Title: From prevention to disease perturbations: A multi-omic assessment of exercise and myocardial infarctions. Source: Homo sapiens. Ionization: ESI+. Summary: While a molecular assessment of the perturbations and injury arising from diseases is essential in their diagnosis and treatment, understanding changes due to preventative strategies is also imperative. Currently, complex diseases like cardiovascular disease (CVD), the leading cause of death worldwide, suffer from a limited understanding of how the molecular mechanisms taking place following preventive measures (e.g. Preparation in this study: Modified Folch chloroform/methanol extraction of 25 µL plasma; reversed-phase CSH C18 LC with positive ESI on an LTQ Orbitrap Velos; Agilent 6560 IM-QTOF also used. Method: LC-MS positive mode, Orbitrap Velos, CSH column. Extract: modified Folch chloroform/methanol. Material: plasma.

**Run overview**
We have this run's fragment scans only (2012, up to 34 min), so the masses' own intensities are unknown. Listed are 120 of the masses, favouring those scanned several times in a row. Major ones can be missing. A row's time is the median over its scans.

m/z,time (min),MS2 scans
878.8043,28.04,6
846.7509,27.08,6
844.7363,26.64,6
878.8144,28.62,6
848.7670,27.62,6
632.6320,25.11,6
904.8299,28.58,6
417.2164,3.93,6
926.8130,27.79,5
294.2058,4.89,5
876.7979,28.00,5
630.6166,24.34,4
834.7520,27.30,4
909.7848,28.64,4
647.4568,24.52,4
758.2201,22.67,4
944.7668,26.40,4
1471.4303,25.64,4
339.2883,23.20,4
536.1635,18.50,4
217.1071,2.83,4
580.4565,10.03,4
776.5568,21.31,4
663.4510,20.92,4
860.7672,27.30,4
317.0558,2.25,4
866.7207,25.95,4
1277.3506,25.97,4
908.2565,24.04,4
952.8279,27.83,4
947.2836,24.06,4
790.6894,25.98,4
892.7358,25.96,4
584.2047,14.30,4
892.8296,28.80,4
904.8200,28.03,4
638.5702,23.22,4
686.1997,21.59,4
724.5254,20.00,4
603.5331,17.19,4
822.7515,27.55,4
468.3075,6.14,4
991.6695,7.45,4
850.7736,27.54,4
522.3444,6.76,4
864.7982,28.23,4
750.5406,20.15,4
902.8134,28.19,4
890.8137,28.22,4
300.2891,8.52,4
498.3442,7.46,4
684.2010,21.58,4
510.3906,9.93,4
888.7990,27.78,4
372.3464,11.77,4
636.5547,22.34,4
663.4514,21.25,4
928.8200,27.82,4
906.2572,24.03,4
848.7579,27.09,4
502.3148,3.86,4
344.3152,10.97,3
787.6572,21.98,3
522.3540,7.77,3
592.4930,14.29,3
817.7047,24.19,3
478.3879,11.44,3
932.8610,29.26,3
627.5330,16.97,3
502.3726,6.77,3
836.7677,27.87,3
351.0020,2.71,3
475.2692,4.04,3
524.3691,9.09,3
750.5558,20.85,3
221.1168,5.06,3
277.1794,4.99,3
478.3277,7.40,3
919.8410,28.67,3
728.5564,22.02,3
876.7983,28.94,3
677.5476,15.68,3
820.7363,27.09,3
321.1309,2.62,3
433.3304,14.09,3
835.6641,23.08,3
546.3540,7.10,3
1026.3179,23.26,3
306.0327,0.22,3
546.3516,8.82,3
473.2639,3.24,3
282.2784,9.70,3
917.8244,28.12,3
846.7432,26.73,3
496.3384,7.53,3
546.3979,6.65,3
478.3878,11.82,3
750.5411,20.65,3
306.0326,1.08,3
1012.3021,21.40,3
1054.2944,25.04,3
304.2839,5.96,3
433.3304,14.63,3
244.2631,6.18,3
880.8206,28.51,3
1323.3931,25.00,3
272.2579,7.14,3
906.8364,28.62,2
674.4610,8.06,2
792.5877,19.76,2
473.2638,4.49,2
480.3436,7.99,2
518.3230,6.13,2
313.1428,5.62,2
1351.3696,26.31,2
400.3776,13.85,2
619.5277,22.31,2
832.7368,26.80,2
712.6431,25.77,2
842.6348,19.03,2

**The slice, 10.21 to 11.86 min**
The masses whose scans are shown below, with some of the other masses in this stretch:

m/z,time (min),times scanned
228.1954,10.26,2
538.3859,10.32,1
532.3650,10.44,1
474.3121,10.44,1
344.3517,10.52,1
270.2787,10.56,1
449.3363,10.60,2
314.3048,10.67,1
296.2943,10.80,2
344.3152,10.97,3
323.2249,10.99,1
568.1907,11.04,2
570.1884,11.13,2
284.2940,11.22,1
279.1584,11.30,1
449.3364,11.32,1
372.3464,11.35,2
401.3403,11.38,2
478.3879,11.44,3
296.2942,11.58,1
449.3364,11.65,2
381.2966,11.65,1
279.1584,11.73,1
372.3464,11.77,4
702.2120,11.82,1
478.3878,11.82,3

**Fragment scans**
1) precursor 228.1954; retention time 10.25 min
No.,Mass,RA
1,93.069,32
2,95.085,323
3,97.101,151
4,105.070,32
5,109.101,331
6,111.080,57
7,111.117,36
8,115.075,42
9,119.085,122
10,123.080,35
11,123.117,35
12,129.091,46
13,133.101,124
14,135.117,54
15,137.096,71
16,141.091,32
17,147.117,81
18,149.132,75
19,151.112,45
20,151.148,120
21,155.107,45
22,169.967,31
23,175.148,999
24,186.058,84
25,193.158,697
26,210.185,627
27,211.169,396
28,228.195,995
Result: The ion is C13H26NO2+. Likely class: Fatty Acyls.
Annotated peaks: 95.085 = C7H11+ (C6H15NO2 lost); 97.101 = C7H13+ (C6H13NO2 lost); 109.101 = C8H13+ (C5H13NO2 lost); 111.080 = C7H11O+ (C6H15NO lost); 115.075 = C6H11O2+ (C7H15N lost); 119.085 = C9H11+; 129.091 = C7H13O2+ (C6H13N lost); 133.101 = C10H13+; 135.117 = C10H15+; 147.117 = C11H15+; 149.132 = C11H17+; 151.112 = C10H15O+; 151.148 = C11H19+ (C2H7NO2 lost); 155.107 = C9H15O2+ (C4H11N lost); 175.148 = C13H19+ (2 H2O + NH3 lost); 193.158 = C13H21O+ (H2O + NH3 lost); 210.185 = C13H24NO+ (H2O lost); 211.169 = C13H23O2+ (NH3 lost); 228.195 = C13H26NO2+ precursor

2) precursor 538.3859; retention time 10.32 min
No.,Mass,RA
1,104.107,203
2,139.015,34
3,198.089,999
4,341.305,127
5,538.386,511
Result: C27H57NO7P+; most likely C27H56NO7P as [M+H]+. No structure assigned.
Annotated peaks: 104.107 = C5H14NO+; 198.089 = C6H17NO4P+; 341.305 = C21H41O3+ (C6H16NO4P lost); 538.386 = C27H57NO7P+ precursor
Structure candidates, most likely first: CCCCCCCCCCCCCCCCOCC(COP(=O)([O-])OCCC[N+](C)(C)C)OC(C)=O as [M+H]+: 7%; CCCCCCCCCCCCCCCCOCC(COP(=O)(OC)OCC[N+](C)(C)C)OC(C)=O as [M]+: 4%; CCCCCCCCCCCCCCCCCC(=O)OCC(O)COP(=O)([O-])OCCC[N+](C)(C)C as [M+H]+: 4%; other: 85%

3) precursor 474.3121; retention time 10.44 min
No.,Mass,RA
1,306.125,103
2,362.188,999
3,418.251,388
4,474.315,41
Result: Ion formula probably C28H45NO3P+.
Annotated peaks: 306.125 = C16H21NO3P+ (C12H24 lost); 362.188 = C20H29NO3P+ (C8H16 lost); 418.251 = C24H37NO3P+ (C4H8 lost); 474.315 = C28H45NO3P+ precursor
Structure candidates for C28H44NO3P [M+H]+, most likely first: CC(C)(C)c1ccc(OP(N)(=O)Oc2ccc(C(C)(C)C)cc2C(C)(C)C)c(C(C)(C)C)c1 (in silico): 18%; other: 82%

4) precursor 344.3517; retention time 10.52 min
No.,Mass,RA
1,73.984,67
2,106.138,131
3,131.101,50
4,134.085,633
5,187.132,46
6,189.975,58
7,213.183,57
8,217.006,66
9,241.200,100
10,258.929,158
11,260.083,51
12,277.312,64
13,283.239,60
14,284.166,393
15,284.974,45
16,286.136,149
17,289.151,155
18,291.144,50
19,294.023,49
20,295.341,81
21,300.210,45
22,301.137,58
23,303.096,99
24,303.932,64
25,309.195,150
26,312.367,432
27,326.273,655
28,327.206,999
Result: Ion formula probably C21H46NO2+. A better scan would help confirm this.

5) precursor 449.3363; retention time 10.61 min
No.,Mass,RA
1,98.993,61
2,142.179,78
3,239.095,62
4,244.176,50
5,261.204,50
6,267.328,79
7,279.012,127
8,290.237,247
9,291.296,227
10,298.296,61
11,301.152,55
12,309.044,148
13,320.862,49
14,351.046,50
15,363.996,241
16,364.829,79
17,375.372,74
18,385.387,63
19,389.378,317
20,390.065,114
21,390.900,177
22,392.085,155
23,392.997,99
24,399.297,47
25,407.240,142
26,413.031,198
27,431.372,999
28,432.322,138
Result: The ion is C26H45N2O4+. A better scan would help confirm this. Much of the strong signal is not assigned to this ion.

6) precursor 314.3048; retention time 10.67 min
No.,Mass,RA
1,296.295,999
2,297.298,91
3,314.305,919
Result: C19H40NO2+; most likely C19H39NO2 as [M+H]+. No structure assigned.
Annotated peaks: 296.295 = C19H38NO+ (H2O lost); 314.305 = C19H40NO2+ precursor

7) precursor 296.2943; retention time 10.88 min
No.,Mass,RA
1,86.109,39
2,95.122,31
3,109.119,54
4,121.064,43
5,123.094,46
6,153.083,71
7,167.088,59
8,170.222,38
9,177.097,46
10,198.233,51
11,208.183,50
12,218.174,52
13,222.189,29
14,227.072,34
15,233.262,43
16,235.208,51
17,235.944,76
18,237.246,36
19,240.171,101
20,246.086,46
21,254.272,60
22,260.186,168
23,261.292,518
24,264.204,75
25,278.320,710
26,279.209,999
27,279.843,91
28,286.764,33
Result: Ion formula probably C19H38NO+. A better scan would help confirm this. Much of the strong signal is not assigned to this ion.

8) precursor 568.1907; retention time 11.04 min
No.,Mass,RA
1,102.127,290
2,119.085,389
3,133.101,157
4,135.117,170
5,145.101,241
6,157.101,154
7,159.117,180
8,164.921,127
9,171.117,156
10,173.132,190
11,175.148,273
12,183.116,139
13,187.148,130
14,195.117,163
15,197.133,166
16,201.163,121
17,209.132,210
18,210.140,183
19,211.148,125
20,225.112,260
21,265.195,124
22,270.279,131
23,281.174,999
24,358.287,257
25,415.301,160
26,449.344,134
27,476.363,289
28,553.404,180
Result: Reads as siloxane background ion. A better scan would help confirm this.

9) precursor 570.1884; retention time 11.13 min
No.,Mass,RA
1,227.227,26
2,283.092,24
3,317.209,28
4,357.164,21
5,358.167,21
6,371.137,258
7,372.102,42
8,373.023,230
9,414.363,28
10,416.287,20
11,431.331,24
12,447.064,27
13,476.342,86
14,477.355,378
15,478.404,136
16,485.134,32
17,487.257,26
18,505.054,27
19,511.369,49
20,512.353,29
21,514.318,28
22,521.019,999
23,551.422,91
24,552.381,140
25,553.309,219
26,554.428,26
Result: Ion formula probably C28H32N3O8S+. A better scan would help confirm this. Much of the strong signal is not assigned to this ion.

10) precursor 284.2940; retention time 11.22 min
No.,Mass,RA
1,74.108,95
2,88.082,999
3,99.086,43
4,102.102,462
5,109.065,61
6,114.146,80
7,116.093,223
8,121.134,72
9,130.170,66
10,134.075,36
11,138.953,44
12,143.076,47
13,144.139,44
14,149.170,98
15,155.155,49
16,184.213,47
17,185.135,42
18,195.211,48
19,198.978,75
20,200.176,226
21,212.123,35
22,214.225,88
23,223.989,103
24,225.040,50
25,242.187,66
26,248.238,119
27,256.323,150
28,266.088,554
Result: Ion formula probably C18H38NO+.

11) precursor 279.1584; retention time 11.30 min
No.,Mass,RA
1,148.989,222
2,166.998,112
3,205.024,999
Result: Ion formula probably C16H23O4+. Much of the strong signal is not assigned to this ion.

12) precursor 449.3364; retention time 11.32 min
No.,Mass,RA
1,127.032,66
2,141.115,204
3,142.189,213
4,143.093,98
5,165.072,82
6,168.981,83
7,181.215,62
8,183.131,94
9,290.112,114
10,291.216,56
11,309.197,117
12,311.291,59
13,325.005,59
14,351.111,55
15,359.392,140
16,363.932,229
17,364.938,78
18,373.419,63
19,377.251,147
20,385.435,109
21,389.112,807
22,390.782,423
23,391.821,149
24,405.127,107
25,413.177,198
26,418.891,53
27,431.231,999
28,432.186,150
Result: Ion formula probably C26H45N2O4+. A better scan would help confirm this. Much of the strong signal is not assigned to this ion.

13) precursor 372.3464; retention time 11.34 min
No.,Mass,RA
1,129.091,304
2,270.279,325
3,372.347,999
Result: The ion is C22H46NO3+. A better scan would help confirm this.
Annotated peaks: 129.091 = C7H13O2+; 270.279 = C17H36NO+ (C5H10O2 lost); 372.347 = C22H46NO3+ precursor

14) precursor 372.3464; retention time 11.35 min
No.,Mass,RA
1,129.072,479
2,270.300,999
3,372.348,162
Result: The ion is C22H46NO3+. A better scan would help confirm this.

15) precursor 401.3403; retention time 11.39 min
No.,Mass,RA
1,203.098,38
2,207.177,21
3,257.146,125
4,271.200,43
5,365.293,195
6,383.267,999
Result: The ion is C27H45O2+. A better scan would help confirm this. Much of the strong signal is not assigned to this ion.

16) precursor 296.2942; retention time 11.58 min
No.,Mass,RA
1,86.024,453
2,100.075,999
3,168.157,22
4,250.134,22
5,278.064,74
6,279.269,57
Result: The ion is C19H38NO+.
Annotated peaks: 100.075 = C5H10NO+ (C14H28 lost); 279.269 = C19H35O+ (NH3 lost)

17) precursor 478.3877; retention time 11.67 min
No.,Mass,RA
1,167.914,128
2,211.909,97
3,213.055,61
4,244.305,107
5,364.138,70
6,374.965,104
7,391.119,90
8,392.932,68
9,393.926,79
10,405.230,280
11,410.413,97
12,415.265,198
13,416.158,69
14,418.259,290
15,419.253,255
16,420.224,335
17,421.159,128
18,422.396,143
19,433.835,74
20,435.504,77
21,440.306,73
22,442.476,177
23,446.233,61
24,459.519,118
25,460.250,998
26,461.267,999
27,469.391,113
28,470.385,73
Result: Ion formula probably C29H52NO4+. Much of the strong signal is not assigned to this ion.

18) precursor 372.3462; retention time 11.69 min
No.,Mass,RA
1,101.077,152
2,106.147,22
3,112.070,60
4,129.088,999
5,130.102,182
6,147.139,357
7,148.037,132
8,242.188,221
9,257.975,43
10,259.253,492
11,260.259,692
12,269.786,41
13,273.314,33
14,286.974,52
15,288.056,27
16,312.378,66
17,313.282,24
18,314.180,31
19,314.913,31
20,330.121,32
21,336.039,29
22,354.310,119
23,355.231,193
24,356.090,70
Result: Ion formula probably C22H46NO3+.

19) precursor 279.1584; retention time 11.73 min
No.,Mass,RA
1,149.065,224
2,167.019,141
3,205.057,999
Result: Ion formula probably C16H23O4+. A better scan would help confirm this. Much of the strong signal is not assigned to this ion.

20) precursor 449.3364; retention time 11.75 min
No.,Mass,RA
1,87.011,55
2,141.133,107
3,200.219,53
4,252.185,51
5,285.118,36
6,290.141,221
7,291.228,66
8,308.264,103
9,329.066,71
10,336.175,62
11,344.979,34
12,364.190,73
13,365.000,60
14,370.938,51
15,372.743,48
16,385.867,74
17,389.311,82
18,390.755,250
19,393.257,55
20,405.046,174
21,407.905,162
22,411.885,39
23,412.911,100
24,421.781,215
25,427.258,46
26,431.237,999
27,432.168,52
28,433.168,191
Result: Ion formula probably C26H45N2O4+. A better scan would help confirm this. Much of the strong signal is not assigned to this ion.

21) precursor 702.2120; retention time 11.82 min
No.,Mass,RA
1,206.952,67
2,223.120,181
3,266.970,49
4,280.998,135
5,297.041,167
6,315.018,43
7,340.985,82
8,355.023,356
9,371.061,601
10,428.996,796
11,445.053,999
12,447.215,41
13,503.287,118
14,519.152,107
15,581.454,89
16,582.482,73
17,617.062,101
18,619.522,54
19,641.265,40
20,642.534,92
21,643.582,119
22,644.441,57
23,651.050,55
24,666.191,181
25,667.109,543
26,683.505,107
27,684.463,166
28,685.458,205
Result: Reads as siloxane background ion. A better scan would help confirm this.

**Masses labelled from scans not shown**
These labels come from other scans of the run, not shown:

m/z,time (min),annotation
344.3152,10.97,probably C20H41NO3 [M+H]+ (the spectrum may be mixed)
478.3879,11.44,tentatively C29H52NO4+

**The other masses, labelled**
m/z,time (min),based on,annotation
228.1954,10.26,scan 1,C13H26NO2+
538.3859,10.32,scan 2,probably C27H56NO7P [M+H]+
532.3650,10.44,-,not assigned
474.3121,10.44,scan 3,tentatively C28H45NO3P+
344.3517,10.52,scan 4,tentatively C21H46NO2+
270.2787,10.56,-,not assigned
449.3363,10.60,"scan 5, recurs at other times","probably C26H45N2O4+ (the spectrum may be mixed) (perhaps background, or a peak's tail)"
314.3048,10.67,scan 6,probably C19H39NO2 [M+H]+
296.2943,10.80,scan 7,tentatively C19H38NO+ (the spectrum may be mixed)
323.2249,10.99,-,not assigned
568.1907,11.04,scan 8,probably a siloxane background ion
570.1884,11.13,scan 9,tentatively C28H32N3O8S+ (the spectrum may be mixed)
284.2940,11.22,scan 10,tentatively C18H38NO+
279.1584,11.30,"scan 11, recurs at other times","tentatively C16H23O4+ (the spectrum may be mixed) (perhaps background, or a peak's tail)"
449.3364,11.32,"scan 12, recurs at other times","tentatively C26H45N2O4+ (the spectrum may be mixed) (perhaps background, or a peak's tail)"
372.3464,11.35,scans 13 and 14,probably C22H46NO3+
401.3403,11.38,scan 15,probably C27H45O2+ (the spectrum may be mixed)
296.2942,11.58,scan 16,C19H38NO+
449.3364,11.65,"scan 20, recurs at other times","tentatively C26H45N2O4+ (the spectrum may be mixed) (perhaps background, or a peak's tail)"
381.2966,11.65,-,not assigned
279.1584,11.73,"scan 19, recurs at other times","tentatively C16H23O4+ (the spectrum may be mixed) (perhaps background, or a peak's tail)"
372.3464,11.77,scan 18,tentatively C22H46NO3+
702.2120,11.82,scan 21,probably a siloxane background ion
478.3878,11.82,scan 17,tentatively C29H52NO4+ (the spectrum may be mixed)